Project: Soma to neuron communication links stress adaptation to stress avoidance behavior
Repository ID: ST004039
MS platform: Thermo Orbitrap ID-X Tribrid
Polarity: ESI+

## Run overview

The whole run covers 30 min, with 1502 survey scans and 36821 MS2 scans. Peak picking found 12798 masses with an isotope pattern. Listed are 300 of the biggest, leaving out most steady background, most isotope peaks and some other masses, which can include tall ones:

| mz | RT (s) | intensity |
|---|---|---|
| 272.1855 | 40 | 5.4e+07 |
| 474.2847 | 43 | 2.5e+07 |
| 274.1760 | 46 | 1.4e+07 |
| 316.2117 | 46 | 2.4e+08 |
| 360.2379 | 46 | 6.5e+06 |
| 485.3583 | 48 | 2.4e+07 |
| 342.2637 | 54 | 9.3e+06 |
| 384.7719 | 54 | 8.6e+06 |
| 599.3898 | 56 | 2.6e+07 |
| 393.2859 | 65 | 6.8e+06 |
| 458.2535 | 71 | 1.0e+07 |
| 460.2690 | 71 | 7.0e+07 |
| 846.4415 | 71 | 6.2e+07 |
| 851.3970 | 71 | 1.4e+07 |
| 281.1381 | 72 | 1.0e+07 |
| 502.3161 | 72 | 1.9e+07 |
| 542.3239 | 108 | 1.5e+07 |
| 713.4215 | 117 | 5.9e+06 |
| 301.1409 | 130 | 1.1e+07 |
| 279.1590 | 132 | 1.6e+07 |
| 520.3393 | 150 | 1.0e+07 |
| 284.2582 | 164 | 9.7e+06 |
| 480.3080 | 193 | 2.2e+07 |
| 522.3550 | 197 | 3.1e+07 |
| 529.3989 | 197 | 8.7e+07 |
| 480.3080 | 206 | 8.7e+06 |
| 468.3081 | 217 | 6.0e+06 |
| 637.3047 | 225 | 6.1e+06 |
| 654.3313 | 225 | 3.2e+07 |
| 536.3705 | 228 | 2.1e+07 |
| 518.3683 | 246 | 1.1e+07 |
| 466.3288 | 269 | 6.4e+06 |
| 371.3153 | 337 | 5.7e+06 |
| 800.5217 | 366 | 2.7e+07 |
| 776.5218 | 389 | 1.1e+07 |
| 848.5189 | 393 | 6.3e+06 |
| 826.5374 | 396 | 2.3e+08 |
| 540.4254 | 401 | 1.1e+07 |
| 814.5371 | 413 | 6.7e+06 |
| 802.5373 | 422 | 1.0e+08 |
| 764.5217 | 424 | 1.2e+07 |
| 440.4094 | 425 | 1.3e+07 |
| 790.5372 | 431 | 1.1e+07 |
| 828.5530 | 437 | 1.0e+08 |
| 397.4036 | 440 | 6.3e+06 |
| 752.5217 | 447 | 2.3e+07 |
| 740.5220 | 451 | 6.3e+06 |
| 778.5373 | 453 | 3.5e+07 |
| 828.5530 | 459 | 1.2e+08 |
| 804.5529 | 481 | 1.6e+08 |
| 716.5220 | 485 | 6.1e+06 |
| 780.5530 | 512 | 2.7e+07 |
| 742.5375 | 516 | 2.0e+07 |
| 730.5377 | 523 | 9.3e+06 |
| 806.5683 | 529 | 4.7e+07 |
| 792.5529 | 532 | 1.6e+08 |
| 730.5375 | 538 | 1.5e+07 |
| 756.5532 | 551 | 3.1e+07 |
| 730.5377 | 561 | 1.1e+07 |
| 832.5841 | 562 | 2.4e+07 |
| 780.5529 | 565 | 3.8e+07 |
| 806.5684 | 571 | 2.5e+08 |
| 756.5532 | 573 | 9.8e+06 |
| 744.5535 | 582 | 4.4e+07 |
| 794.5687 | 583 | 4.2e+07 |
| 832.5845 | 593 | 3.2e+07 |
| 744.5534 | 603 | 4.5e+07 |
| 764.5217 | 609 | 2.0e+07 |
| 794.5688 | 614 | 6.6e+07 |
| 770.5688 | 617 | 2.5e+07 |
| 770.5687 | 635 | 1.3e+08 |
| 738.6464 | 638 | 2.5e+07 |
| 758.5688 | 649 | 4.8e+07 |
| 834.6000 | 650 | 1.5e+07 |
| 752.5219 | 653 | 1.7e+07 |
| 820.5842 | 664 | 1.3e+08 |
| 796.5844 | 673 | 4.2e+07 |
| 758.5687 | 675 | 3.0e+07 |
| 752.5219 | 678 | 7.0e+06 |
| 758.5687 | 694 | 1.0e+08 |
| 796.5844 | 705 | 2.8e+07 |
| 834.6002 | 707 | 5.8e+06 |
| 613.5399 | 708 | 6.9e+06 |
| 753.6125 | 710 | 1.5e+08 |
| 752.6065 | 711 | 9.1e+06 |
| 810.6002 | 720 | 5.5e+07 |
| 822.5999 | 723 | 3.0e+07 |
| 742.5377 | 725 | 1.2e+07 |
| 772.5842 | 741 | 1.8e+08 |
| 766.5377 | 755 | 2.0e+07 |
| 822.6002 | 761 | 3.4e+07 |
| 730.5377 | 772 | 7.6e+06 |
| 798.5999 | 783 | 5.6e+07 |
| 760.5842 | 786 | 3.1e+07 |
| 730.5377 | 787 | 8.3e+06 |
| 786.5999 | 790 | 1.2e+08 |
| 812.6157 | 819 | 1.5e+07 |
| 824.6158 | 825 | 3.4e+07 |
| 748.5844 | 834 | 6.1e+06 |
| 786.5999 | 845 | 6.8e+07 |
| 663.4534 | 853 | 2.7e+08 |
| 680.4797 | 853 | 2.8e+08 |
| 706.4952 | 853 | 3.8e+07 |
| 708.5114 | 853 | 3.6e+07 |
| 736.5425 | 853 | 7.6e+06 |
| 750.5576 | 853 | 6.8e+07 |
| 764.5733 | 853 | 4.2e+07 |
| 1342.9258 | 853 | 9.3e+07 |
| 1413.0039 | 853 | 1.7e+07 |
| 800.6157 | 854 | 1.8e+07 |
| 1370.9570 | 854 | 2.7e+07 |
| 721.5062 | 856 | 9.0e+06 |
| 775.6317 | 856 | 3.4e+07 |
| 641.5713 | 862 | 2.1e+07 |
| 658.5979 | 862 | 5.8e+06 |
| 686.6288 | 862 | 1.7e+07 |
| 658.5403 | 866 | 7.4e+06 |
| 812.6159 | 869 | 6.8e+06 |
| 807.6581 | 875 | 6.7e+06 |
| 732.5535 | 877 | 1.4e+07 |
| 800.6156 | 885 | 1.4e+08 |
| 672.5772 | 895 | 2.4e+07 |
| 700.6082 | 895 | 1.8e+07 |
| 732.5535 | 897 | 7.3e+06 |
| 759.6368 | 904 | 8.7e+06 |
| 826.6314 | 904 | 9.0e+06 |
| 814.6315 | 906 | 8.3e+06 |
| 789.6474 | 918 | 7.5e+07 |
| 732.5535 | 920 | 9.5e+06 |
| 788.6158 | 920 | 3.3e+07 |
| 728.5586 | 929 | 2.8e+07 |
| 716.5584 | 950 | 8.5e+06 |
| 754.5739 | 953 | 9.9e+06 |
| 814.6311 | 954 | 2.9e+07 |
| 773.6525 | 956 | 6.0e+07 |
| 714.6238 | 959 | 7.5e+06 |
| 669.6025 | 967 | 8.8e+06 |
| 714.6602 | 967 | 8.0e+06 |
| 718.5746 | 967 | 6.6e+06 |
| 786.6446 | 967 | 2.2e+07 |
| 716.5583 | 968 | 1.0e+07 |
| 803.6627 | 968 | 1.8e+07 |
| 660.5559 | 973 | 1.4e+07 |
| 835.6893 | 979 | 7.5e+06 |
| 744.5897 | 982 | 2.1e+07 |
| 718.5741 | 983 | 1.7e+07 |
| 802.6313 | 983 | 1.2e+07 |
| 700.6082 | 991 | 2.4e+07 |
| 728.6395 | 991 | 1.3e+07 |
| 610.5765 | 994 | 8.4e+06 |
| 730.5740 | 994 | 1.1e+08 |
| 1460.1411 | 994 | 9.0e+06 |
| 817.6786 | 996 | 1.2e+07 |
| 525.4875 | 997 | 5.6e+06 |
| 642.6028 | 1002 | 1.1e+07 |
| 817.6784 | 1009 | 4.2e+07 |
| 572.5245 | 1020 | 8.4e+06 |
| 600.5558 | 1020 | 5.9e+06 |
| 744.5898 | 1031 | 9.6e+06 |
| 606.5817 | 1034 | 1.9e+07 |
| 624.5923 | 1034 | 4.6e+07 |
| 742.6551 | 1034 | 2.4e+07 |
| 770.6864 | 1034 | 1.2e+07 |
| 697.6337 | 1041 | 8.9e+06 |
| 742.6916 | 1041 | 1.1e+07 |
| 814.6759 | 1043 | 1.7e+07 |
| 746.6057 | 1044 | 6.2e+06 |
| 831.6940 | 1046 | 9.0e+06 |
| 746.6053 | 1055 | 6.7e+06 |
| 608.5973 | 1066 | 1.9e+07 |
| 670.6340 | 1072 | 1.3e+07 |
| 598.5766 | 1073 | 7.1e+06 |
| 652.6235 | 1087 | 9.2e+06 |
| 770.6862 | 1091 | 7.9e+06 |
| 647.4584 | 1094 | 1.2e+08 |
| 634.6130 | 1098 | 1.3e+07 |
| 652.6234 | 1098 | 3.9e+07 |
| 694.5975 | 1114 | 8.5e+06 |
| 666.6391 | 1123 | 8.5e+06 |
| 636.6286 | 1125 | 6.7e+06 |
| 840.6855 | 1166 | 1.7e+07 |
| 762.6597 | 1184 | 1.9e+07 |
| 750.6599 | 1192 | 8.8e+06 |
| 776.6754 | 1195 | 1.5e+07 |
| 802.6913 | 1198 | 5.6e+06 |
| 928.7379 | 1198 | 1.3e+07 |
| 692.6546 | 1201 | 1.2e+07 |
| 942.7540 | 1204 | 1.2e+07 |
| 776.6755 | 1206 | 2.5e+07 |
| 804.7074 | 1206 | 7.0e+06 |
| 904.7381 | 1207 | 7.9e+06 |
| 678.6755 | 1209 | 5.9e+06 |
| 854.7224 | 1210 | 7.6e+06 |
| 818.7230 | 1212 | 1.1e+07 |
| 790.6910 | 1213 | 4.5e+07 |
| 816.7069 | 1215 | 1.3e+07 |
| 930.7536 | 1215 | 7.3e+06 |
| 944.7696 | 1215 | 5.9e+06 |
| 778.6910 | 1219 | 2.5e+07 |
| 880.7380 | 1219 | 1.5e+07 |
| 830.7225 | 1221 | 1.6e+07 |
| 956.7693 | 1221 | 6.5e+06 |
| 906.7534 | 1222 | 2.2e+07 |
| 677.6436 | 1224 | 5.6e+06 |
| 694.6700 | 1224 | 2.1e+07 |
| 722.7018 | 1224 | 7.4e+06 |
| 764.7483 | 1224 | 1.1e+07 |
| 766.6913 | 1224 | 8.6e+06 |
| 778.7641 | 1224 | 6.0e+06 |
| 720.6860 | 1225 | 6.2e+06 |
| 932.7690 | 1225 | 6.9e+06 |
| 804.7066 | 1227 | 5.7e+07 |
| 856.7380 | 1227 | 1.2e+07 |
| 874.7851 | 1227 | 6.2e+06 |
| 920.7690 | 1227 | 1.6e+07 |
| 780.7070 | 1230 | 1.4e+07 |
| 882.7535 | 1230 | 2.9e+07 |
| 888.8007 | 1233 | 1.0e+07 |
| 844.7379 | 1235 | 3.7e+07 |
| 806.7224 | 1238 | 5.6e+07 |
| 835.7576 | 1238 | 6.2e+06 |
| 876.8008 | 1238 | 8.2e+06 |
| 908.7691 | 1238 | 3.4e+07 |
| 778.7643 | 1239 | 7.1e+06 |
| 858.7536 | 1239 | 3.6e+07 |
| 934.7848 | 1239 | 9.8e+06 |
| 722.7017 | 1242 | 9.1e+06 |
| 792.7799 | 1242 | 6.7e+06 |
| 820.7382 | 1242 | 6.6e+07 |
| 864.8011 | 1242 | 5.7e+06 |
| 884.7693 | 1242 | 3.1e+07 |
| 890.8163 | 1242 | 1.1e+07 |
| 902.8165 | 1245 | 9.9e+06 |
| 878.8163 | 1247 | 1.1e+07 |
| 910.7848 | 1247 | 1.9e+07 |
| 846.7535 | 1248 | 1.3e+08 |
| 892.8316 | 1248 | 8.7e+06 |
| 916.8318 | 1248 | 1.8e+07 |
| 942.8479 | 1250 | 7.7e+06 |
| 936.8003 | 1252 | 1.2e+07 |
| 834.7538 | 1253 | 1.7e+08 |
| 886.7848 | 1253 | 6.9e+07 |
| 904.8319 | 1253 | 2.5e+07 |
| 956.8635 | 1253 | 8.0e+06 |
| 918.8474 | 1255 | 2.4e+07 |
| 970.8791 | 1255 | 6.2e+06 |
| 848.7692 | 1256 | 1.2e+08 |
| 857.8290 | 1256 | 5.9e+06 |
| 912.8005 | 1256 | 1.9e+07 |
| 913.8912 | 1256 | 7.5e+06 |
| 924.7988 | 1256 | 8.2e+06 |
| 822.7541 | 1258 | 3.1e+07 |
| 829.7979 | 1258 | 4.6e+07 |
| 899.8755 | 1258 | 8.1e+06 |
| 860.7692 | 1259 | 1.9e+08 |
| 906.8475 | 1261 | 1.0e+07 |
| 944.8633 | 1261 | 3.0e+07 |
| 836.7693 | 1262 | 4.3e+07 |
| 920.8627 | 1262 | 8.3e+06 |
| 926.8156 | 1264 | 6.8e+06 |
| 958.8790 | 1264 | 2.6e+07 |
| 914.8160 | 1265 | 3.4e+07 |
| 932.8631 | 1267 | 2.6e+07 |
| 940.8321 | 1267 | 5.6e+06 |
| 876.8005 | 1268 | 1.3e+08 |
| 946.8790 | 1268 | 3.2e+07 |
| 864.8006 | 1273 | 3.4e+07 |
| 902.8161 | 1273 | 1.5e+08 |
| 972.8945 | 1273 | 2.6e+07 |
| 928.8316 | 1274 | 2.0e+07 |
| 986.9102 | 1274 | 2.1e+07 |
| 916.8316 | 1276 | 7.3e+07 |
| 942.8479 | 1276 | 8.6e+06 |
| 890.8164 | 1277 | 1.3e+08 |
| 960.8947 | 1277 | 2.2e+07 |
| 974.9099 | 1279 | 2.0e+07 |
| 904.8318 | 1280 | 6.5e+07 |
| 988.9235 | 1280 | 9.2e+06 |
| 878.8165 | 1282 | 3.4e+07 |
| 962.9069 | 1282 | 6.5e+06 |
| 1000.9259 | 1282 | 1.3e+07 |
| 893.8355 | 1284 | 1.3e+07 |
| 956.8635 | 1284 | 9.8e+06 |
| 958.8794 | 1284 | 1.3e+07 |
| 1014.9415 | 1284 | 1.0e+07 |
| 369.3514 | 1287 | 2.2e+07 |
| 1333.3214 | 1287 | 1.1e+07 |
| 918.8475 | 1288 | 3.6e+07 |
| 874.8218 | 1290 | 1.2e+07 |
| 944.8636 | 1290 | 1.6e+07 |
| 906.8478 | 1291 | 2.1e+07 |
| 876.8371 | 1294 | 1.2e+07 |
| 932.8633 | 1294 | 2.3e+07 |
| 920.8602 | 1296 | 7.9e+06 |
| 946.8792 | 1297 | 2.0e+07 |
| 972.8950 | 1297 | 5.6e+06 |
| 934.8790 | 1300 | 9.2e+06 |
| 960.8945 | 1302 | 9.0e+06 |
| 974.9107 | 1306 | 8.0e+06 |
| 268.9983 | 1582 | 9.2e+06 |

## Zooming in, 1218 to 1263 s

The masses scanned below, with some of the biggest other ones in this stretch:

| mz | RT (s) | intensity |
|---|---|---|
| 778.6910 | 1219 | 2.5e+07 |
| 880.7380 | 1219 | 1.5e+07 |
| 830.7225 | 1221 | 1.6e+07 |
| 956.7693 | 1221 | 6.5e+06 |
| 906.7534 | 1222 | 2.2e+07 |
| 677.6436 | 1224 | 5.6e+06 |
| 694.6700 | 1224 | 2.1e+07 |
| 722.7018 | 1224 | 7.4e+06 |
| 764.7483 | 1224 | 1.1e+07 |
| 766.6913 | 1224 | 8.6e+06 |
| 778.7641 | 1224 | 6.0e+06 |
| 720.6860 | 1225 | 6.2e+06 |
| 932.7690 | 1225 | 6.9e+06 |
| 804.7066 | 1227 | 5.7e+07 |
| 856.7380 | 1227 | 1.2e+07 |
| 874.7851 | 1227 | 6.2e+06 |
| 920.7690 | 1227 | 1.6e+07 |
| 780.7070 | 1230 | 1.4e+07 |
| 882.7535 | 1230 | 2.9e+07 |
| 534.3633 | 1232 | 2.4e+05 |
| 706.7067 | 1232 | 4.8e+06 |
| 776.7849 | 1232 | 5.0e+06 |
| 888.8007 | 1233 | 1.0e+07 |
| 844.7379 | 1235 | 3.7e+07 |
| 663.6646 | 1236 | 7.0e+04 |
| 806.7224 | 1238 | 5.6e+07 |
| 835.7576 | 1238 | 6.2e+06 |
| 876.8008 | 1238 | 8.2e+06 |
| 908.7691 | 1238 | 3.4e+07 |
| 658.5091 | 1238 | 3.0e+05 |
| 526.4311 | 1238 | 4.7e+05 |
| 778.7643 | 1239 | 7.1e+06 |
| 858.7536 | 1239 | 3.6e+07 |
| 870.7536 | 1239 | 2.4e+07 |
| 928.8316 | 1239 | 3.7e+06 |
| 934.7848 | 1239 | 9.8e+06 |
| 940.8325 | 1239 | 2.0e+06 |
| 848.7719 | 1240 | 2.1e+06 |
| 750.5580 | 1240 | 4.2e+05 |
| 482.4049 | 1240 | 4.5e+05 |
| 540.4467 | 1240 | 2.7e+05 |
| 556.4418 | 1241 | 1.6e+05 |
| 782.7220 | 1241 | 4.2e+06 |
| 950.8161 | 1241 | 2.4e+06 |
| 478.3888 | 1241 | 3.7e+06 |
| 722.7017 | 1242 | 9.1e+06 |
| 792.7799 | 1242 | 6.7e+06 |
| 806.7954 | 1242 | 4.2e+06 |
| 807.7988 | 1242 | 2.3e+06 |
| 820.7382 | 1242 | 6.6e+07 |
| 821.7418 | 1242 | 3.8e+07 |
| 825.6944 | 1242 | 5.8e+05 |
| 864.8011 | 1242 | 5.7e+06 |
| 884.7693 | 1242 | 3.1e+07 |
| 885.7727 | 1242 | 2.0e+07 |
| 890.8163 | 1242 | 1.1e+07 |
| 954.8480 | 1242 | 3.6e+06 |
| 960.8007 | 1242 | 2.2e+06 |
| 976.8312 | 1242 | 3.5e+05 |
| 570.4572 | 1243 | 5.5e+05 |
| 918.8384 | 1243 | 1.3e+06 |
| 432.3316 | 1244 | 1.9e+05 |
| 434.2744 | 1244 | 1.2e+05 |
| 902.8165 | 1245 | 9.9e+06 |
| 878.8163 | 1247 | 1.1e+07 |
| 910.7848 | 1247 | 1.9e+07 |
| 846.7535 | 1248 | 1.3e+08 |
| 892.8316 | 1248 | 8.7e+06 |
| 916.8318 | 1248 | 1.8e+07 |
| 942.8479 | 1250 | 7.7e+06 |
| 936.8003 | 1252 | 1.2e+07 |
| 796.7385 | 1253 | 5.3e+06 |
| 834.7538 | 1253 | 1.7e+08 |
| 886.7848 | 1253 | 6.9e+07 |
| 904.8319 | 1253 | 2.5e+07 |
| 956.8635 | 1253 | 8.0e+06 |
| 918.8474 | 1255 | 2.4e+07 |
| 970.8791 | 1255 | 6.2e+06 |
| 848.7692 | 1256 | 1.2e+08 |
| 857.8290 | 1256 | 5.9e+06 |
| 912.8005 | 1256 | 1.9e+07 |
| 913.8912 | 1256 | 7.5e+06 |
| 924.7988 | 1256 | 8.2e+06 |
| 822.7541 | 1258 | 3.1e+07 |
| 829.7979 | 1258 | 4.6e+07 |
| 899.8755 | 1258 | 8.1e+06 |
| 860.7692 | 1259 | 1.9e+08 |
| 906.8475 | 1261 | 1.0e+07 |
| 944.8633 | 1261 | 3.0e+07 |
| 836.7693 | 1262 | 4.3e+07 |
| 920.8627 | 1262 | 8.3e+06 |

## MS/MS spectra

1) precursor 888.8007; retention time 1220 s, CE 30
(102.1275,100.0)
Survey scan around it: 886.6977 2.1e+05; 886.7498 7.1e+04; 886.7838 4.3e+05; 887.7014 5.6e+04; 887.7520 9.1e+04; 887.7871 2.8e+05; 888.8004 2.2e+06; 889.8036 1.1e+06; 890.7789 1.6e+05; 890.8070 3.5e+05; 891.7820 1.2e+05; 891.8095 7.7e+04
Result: Best ion formula, uncertain: C56H106NO6+.

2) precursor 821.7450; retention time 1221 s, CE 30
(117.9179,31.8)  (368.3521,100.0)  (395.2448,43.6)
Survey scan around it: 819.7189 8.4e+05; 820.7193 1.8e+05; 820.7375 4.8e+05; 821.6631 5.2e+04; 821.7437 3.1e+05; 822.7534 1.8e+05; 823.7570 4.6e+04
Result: Best ion formula, uncertain: C51H98NO6+. What was isolated is the M+1 isotope of that ion.

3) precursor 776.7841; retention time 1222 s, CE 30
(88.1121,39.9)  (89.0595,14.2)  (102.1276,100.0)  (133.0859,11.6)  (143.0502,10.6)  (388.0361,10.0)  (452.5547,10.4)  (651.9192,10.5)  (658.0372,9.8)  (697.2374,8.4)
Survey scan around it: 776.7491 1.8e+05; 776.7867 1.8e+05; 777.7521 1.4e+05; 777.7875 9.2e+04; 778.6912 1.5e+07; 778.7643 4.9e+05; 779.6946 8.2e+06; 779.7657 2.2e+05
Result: Best ion formula, uncertain: C51H102NO3+.
Peaks: 88.1121 = C5H14N+ | 102.1276 = C6H16N+

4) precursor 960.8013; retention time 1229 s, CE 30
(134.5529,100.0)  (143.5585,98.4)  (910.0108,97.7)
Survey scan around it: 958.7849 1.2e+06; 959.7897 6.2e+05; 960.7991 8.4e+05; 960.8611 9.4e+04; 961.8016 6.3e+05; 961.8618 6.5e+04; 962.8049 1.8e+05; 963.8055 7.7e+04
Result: Ion formula C62H106NO6+; adduct and structure open. This scan alone may not settle the call. Much of the strong signal is not assigned to this ion.

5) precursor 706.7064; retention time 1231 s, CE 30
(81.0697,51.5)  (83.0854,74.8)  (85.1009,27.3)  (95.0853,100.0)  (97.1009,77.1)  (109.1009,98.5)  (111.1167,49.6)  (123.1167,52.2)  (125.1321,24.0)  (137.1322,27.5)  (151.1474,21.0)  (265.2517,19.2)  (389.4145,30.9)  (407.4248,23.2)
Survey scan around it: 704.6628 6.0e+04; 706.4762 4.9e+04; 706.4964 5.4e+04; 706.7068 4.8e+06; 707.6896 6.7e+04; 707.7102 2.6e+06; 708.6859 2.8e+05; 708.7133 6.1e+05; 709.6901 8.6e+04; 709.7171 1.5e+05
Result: Ion C46H92NO3+, likely [M+NH4]+ of C46H88O3; structure open.
Peaks: 81.0697 = C6H9+ | 83.0854 = C6H11+ | 85.1009 = C6H13+ | 95.0853 = C7H11+ | 97.1009 = C7H13+ | 109.1009 = C8H13+ | 111.1167 = C8H15+ | 123.1167 = C9H15+ | 125.1321 = C9H17+ | 137.1322 = C10H17+ | 151.1474 = C11H19+ | 265.2517 = C18H33O+ | 389.4145 = C28H53+ | 407.4248 = C28H55O+

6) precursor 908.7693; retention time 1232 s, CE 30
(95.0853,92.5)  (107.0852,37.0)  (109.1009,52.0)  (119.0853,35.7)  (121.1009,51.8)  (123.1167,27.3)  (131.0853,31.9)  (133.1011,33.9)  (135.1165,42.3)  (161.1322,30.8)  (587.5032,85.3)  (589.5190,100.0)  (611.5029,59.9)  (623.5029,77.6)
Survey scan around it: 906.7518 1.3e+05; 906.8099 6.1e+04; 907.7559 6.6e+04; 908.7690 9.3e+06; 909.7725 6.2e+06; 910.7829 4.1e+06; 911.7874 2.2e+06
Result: Level 3: TG 55:7 | C58H98O6 | [M+NH4]+.
Peaks: 95.0853 = C7H11+ | 107.0852 = C8H11+ | 109.1009 = C8H13+ | 119.0853 = C9H11+ | 121.1009 = C9H13+ | 123.1167 = C9H15+ | 131.0853 = C10H11+ | 133.1011 = C10H13+ | 135.1165 = C10H15+ | 161.1322 = C12H17+ | 587.5032 = C38H67O4+ | 589.5190 = C38H69O4+ | 611.5029 = C40H67O4+ | 623.5029 = C41H67O4+

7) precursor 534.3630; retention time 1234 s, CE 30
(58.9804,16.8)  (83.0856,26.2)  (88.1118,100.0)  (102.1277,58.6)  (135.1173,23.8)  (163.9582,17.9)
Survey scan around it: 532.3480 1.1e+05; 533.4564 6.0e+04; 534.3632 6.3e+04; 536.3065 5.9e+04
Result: Fragments with one fitting formula: 102.1277 C6H16N+, 88.1118 C5H14N+, 83.0856 C6H11+. Ranked ion formulas (unconfirmed): C27H52NO9+ 0.45. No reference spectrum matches.

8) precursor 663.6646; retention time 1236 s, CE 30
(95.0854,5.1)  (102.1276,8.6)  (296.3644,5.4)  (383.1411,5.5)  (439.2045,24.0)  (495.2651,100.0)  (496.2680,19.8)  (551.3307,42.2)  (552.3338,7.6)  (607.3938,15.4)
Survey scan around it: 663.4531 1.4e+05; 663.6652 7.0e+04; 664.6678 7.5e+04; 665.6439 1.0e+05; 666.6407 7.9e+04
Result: Fragments with one fitting formula: 102.1276 C6H16N+, 95.0854 C7H11+. No confident formula. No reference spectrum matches. The spectrum may be mixed.

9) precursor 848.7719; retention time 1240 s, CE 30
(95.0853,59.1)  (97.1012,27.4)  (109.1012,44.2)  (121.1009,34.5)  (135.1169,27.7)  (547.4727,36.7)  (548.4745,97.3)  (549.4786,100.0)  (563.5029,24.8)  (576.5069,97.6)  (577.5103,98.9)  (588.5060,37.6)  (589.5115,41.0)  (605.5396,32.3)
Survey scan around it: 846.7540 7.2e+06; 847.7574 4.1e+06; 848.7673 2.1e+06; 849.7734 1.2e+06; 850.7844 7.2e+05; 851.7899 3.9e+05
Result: Level 3: TG 50:2 | C53H98O6 | [M+NH4]+. Only the total of carbons and double bonds is known.
Peaks: 95.0853 = C7H11+ | 97.1012 = C7H13+ | 109.1012 = C8H13+ | 121.1009 = C9H13+ | 135.1169 = C10H15+ | 563.5029 = C36H67O4+

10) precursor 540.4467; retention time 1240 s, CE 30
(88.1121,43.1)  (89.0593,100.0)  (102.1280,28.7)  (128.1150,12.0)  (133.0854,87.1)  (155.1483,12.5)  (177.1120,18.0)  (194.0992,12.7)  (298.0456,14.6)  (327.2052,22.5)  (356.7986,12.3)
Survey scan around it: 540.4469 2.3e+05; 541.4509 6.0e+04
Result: Ion formula C28H62NO8+; adduct and structure open. Class: Organooxygen compounds.

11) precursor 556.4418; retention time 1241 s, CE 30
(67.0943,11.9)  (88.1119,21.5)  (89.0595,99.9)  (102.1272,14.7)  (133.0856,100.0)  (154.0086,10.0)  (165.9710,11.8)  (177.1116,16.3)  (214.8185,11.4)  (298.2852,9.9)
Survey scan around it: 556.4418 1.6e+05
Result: Ion formula C28H62NO9+; adduct and structure open. Class: Organooxygen compounds.
Peaks: 89.0595 = C4H9O2+ | 133.0856 = C6H13O3+ | 177.1116 = C8H17O4+

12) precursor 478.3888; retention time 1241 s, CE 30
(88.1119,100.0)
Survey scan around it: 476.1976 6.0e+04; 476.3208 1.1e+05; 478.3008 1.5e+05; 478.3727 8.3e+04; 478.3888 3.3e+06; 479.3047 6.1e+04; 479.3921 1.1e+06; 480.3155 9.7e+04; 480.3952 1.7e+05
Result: Ion formula C29H52NO4+; adduct and structure open.
Peaks: 88.1119 = C5H14N+

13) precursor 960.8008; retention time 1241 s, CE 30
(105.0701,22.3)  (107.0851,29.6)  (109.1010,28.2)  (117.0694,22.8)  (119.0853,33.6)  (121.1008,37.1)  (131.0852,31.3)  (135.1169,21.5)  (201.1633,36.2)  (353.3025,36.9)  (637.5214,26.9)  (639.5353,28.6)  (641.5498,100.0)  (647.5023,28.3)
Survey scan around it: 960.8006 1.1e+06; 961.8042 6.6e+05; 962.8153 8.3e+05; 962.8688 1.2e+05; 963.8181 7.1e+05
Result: Ion formula C62H106NO6+; adduct and structure open. Class: Glycerolipids.
Peaks: 105.0701 = C8H9+ | 107.0851 = C8H11+ | 109.1010 = C8H13+ | 117.0694 = C9H9+ | 119.0853 = C9H11+ | 121.1008 = C9H13+ | 131.0852 = C10H11+ | 135.1169 = C10H15+ | 201.1633 = C15H21+ | 639.5353 = C45H69NO+• | 641.5498 = C42H73O4+ | 647.5023 = C43H67O4+

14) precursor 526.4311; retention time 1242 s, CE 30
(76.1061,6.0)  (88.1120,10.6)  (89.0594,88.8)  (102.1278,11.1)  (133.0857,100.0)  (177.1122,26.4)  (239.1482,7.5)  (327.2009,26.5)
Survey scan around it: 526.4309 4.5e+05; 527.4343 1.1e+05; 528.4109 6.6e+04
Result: Ion C27H60NO8+, likely [M+NH4]+ of C27H56O8; structure open. Class: Organooxygen compounds.
Peaks: 239.1482 = C10H23O6+ | 327.2009 = C14H31O8+
Structure candidates for C27H56O8 [M+NH4]+, most likely first: CCCCCCCCCCCCCOCCOCCOCCOCCOCCOCCOCCO (0.19) | CCCCCCCCCCCC(C)OCCOCCOCCOCCOCCOCCOCCO (in silico) (0.10) | not listed (0.71)

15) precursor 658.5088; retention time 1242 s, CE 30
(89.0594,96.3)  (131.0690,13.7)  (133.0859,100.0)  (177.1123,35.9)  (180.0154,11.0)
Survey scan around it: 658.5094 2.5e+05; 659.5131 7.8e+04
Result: Ion C33H72NO11+, likely [M+NH4]+ of C33H68O11; structure open. Class: Organooxygen compounds.
Peaks: 89.0594 = C4H9O2+ | 133.0859 = C6H13O3+ | 177.1123 = C8H17O4+
Structure candidates for C33H68O11 [M+NH4]+, most likely first: C13-Alcohol-10-ethoxylate, CCCCCCCCCCCCCOCCOCCOCCOCCOCCOCCOCCOCCOCCOCCO (0.22) | not listed (0.78)

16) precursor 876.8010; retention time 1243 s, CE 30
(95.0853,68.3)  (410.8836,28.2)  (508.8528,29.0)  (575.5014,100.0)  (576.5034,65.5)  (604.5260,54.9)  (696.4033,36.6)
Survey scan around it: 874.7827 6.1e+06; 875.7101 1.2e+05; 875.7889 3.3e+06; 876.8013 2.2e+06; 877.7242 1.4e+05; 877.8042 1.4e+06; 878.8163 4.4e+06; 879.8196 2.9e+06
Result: Best ion formula, uncertain: C55H106NO6+.

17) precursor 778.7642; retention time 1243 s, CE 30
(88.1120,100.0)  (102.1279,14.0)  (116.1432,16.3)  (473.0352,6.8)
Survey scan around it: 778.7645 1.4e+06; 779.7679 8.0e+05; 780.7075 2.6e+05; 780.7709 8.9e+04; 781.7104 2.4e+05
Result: Best ion formula, uncertain: C50H100NO4+. This scan alone may not settle the call.

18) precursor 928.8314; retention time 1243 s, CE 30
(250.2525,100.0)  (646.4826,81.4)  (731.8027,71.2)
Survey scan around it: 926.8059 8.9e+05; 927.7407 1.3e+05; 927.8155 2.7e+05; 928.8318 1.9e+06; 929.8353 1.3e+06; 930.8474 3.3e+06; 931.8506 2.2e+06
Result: Best ion formula, uncertain: C59H110NO6+. This scan alone may not settle the call.

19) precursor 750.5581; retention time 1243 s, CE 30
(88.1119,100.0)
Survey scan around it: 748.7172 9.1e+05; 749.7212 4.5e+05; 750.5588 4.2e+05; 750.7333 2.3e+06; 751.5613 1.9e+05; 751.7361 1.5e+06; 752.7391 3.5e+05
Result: Fragments with one fitting formula: 88.1119 C5H14N+. Ranked ion formulas (unconfirmed): C47H77NO4P+ 0.32. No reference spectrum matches. The spectrum may be mixed.

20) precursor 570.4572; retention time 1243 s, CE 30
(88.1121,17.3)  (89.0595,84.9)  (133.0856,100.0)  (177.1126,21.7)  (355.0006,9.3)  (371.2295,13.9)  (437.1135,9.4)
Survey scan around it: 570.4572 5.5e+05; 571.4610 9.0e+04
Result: Ion C29H64NO9+, likely [M+NH4]+ of C29H60O9; structure open. Class: Organooxygen compounds.
Peaks: 89.0595 = C4H9O2+ | 133.0856 = C6H13O3+ | 177.1126 = C8H17O4+
Structure candidates for C29H60O9 [M+NH4]+, most likely first: CCCCCCCCCCCC(C)OCCOCCOCCOCCOCCOCCOCCOCCO (0.26) | CCCCCCCCCCCCCOCCOCCOCCOCCOCCOCCOCCOCCO (0.14) | CCCCCCCCCCC(CC)OCCOCCOCCOCCOCCOCCOCCOCCO (in silico) (0.04) | CCCCCCC(CCCCCC)OCCOCCOCCOCCOCCOCCOCCOCCO (in silico) (0.03) | not listed (0.53)

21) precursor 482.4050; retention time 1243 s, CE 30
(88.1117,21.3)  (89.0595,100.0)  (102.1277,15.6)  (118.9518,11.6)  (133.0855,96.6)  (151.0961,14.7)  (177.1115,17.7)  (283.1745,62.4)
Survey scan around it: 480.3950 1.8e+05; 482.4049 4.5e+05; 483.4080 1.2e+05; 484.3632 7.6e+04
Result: Ion formula C25H56NO7+; adduct and structure open. Class: Organooxygen compounds.
Peaks: 151.0961 = C6H15O4+ | 283.1745 = C12H27O7+

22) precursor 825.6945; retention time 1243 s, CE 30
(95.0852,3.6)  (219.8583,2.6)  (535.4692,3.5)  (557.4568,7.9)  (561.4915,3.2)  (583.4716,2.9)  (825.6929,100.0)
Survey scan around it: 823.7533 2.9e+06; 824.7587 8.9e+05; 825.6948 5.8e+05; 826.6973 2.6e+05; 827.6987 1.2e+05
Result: Ion C51H94NaO6+, likely [M+Na]+ of C51H94O6; structure open. Class: Glycerolipids. This scan alone may not settle the call.
Peaks: 95.0852 = C7H11+ | 535.4692 = C32H64NaO4+ | 557.4568 = C36H61O4+ | 825.6929 = precursor

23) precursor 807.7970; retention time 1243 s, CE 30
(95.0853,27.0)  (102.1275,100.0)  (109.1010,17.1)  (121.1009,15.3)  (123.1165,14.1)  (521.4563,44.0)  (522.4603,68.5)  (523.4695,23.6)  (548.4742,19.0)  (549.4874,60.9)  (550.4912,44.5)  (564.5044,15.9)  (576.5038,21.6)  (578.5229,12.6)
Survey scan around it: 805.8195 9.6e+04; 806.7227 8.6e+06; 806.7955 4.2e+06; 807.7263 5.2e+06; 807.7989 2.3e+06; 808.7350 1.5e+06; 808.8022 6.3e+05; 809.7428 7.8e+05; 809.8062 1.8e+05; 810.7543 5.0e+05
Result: Fragments with one fitting formula: 123.1165 C9H15+, 121.1009 C9H13+, 109.1010 C8H13+, 102.1275 C6H16N+, 95.0853 C7H11+. No confident formula. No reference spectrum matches. The spectrum may be mixed.

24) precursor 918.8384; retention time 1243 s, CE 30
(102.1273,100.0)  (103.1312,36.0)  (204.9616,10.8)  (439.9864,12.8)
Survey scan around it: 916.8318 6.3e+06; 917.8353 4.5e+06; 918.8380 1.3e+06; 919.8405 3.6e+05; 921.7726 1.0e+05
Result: Best ion formula, uncertain: C58H110NO6+. What was isolated is the M+2 isotope of that ion.

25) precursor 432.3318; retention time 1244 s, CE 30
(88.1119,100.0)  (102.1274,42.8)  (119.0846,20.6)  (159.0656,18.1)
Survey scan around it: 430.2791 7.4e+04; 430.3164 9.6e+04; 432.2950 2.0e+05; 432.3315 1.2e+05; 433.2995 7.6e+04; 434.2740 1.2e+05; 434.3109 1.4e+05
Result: Best ion formula, uncertain: C23H46NO6+. Another ion of the same compound would help confirm this. The spectrum may be mixed.
Peaks: 88.1119 = C5H14N+ | 102.1274 = C6H16N+ | 119.0846 = C9H11+ | 159.0656 = C7H11O4+

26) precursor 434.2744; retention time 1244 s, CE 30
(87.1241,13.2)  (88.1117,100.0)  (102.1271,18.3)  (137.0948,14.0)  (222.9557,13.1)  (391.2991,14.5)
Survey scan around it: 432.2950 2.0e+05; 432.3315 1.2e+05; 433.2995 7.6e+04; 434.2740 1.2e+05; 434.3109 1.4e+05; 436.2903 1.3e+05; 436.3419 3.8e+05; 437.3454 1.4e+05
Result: Fragments with one fitting formula: 102.1271 C6H16N+, 88.1117 C5H14N+. No confident formula. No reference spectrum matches. The spectrum may be mixed.

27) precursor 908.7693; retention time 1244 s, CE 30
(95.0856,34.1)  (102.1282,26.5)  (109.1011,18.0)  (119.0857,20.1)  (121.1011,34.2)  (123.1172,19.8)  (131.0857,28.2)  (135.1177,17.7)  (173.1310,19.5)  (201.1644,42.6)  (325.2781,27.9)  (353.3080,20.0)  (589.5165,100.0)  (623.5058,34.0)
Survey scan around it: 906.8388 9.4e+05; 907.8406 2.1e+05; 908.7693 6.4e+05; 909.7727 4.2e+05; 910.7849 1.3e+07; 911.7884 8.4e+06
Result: Ion formula C58H102NO6+; adduct and structure open. Class: Glycerolipids.
Peaks: 95.0856 = C7H11+ | 109.1011 = C8H13+ | 119.0857 = C9H11+ | 121.1011 = C9H13+ | 123.1172 = C9H15+ | 131.0857 = C10H11+ | 353.3080 = C25H39N+• | 589.5165 = C38H69O4+

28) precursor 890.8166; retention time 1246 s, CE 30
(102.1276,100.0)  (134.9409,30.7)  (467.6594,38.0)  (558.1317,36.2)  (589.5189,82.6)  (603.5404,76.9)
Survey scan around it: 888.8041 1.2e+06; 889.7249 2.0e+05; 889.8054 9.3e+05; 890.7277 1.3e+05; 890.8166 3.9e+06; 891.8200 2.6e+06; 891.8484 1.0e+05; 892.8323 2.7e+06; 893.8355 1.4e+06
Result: Ion formula C56H108NO6+; adduct and structure open. Class: Glycerolipids.
Peaks: 589.5189 = C38H69O4+

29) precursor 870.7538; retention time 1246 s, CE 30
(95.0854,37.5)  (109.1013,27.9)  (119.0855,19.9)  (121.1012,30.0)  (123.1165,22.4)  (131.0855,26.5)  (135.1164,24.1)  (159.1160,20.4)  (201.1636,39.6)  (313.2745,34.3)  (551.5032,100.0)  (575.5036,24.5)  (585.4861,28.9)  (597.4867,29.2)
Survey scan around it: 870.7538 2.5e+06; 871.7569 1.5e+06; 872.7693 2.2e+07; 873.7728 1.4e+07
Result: triacylglycerol; TG 52:5; C55H96O6; [M+NH4]+. Sum composition; the individual chains are not resolved.
Peaks: 95.0854 = C7H11+ | 109.1013 = C8H13+ | 119.0855 = C9H11+ | 121.1012 = C9H13+ | 123.1165 = C9H15+ | 131.0855 = C10H11+ | 135.1164 = C10H15+ | 159.1160 = C12H15+ | 201.1636 = C15H21+ | 551.5032 = C35H67O4+ | 575.5036 = C37H67O4+ | 585.4861 = C38H65O4+ | 597.4867 = C39H65O4+

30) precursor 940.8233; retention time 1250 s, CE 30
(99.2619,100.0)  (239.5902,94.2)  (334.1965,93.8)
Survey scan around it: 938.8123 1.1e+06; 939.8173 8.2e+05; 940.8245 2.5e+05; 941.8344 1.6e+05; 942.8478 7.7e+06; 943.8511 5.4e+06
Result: Best ion formula, uncertain: C60H108NO6+. What was isolated is the M+2 isotope of that ion.

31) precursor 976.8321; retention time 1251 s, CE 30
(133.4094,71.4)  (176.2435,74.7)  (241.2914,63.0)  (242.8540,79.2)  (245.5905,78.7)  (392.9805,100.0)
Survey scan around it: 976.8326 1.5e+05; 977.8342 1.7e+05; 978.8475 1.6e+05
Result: Ion formula C63H110NO6+; adduct and structure open. This scan alone may not settle the call. Much of the strong signal is not assigned to this ion.

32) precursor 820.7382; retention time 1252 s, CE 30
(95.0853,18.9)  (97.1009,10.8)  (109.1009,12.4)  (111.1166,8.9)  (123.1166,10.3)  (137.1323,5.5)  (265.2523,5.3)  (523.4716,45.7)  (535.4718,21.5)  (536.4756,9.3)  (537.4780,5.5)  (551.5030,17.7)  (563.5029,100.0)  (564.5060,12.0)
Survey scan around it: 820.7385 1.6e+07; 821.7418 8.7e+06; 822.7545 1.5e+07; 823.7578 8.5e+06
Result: Appears at about the same time as scan 22, and the two masses fit one molecule, C51H94O6, as [M+Na]+ there and [M+NH4]+ here. The ion is then C51H98NO6+.
Peaks: 95.0853 = C7H11+ | 97.1009 = C7H13+ | 109.1009 = C8H13+ | 111.1166 = C8H15+ | 123.1166 = C9H15+ | 137.1323 = C10H17+ | 265.2523 = C18H33O+ | 523.4716 = C33H63O4+ | 535.4718 = C34H63O4+ | 551.5030 = C35H67O4+ | 563.5029 = C36H67O4+

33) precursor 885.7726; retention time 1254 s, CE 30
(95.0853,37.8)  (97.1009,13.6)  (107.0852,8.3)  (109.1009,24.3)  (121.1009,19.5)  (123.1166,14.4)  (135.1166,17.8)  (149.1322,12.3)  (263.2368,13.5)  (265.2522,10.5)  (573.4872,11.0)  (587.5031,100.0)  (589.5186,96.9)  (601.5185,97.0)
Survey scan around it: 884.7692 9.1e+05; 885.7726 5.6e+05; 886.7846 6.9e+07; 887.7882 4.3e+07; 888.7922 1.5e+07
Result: Best ion formula, uncertain: C56H102NO6+.

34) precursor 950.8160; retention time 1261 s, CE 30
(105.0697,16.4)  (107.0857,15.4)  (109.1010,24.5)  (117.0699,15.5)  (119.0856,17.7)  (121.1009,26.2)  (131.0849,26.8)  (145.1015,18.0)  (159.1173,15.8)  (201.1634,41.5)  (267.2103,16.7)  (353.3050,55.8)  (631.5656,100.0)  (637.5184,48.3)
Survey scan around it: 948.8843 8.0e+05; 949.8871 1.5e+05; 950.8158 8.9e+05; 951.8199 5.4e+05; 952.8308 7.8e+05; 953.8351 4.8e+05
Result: Ion C61H108NO6+, likely [M+NH4]+ of C61H104O6; structure open. Class: Glycerolipids.
Peaks: 105.0697 = C8H9+ | 107.0857 = C8H11+ | 109.1010 = C8H13+ | 117.0699 = C9H9+ | 119.0856 = C9H11+ | 121.1009 = C9H13+ | 131.0849 = C10H11+ | 145.1015 = C11H13+ | 159.1173 = C12H15+ | 201.1634 = C15H21+ | 267.2103 = C20H27+ | 353.3050 = C22H41O3+ | 631.5656 = C41H75O4+ | 637.5184 = C42H69O4+

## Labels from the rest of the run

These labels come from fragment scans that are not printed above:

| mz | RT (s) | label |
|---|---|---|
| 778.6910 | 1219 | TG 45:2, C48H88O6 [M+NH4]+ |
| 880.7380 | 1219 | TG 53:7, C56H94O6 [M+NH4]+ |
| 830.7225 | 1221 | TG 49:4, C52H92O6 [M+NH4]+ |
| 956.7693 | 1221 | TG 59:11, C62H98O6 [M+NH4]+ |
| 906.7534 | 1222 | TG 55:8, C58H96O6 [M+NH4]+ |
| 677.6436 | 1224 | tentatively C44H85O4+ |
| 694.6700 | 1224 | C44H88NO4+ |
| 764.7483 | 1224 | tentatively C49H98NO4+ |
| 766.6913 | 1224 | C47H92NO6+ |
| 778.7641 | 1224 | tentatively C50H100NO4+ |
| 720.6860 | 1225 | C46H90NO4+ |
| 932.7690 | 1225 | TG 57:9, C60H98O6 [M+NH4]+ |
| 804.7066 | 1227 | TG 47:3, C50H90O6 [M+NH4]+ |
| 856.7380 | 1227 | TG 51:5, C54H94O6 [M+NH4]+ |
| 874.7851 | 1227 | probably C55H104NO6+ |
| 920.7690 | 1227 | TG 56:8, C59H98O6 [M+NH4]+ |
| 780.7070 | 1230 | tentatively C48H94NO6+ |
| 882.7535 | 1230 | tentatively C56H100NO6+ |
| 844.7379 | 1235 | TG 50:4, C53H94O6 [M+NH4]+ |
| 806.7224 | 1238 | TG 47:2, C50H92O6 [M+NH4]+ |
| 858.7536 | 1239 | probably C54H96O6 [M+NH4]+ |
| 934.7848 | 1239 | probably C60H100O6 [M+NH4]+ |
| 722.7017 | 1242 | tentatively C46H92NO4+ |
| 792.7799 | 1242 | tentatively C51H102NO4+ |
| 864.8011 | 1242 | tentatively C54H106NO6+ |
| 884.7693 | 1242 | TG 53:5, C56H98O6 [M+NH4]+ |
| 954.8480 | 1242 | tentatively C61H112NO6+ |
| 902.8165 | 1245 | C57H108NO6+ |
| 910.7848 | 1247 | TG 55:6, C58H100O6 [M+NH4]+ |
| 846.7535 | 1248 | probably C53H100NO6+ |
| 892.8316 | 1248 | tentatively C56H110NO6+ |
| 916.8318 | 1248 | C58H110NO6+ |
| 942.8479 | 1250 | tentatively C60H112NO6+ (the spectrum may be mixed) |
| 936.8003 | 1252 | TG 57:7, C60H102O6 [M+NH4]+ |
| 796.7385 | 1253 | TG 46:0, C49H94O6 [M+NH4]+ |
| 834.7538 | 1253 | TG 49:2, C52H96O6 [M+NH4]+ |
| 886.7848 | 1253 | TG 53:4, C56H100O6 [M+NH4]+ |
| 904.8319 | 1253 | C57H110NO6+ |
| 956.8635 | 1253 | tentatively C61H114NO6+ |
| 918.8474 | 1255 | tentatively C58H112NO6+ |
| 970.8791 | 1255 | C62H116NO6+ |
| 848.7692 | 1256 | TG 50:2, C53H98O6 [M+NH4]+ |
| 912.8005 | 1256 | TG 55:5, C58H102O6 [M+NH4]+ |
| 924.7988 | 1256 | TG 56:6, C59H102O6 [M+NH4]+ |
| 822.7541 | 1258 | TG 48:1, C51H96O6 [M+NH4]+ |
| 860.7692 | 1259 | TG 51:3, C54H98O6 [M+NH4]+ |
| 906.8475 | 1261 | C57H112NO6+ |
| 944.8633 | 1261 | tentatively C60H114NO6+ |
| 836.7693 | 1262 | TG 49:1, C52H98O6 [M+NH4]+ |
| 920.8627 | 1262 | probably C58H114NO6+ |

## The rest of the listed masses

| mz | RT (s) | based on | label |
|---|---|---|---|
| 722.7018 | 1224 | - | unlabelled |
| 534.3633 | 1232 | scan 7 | unlabelled |
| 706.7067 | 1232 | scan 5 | probably C46H88O3 [M+NH4]+ |
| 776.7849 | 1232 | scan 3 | tentatively C51H102NO3+ |
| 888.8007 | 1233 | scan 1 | tentatively C56H106NO6+ |
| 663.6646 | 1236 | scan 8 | unlabelled |
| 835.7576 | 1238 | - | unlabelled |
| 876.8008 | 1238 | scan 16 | tentatively C55H106NO6+ |
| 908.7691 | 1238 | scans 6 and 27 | TG 55:7, C58H98O6 [M+NH4]+ |
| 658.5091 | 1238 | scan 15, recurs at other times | probably C33H68O11 [M+NH4]+ (perhaps background, or a peak's tail) |
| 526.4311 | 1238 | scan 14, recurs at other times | probably C27H56O8 [M+NH4]+ (perhaps background, or a peak's tail) |
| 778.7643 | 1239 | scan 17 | tentatively C50H100NO4+ |
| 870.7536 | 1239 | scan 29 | TG 52:5, C55H96O6 [M+NH4]+ |
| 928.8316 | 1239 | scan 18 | tentatively C59H110NO6+ |
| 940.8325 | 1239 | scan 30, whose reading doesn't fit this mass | unlabelled |
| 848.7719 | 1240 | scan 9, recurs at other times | TG 50:2, C53H98O6 [M+NH4]+ (perhaps background, or a peak's tail) |
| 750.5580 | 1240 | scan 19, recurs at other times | unlabelled (perhaps background, or a peak's tail) |
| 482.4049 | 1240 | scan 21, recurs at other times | C25H56NO7+ (perhaps background, or a peak's tail) |
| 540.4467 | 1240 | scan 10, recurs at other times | C28H62NO8+ (perhaps background, or a peak's tail) |
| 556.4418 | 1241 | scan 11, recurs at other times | C28H62NO9+ (perhaps background, or a peak's tail) |
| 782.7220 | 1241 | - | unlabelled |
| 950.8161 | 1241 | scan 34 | probably C61H104O6 [M+NH4]+ |
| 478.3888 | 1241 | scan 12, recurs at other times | C29H52NO4+ (perhaps background, or a peak's tail) |
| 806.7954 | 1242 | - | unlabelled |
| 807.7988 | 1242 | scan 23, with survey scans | probably an isotope peak of 806.7954 |
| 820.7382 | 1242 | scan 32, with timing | probably [M+NH4]+ of the molecule that gives 825.6944 (C51H94O6) |
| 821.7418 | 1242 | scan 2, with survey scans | probably an isotope peak of 820.7382 |
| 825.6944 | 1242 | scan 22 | probably C51H94O6 [M+Na]+ |
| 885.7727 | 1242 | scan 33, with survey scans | probably an isotope peak of 884.7693 |
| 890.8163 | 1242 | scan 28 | C56H108NO6+ |
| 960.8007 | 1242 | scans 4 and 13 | probably C62H106NO6+ (the spectrum may be mixed) |
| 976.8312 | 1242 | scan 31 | probably C63H110NO6+ (the spectrum may be mixed) |
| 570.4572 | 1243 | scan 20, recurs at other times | probably C29H60O9 [M+NH4]+ (perhaps background, or a peak's tail) |
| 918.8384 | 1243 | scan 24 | perhaps an isotope peak of C58H110NO6+ |
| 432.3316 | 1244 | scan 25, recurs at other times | tentatively C23H46NO6+ (the spectrum may be mixed) (perhaps background, or a peak's tail) |
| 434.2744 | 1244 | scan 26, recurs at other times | unlabelled (perhaps background, or a peak's tail) |
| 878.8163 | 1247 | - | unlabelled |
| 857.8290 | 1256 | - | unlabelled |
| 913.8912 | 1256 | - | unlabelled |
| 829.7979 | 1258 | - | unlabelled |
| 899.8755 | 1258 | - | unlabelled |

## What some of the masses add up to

- At 1242 s, 2 masses probably come from one molecule, C51H94O6: 825.6944 [M+Na]+ and 820.7382 [M+NH4]+.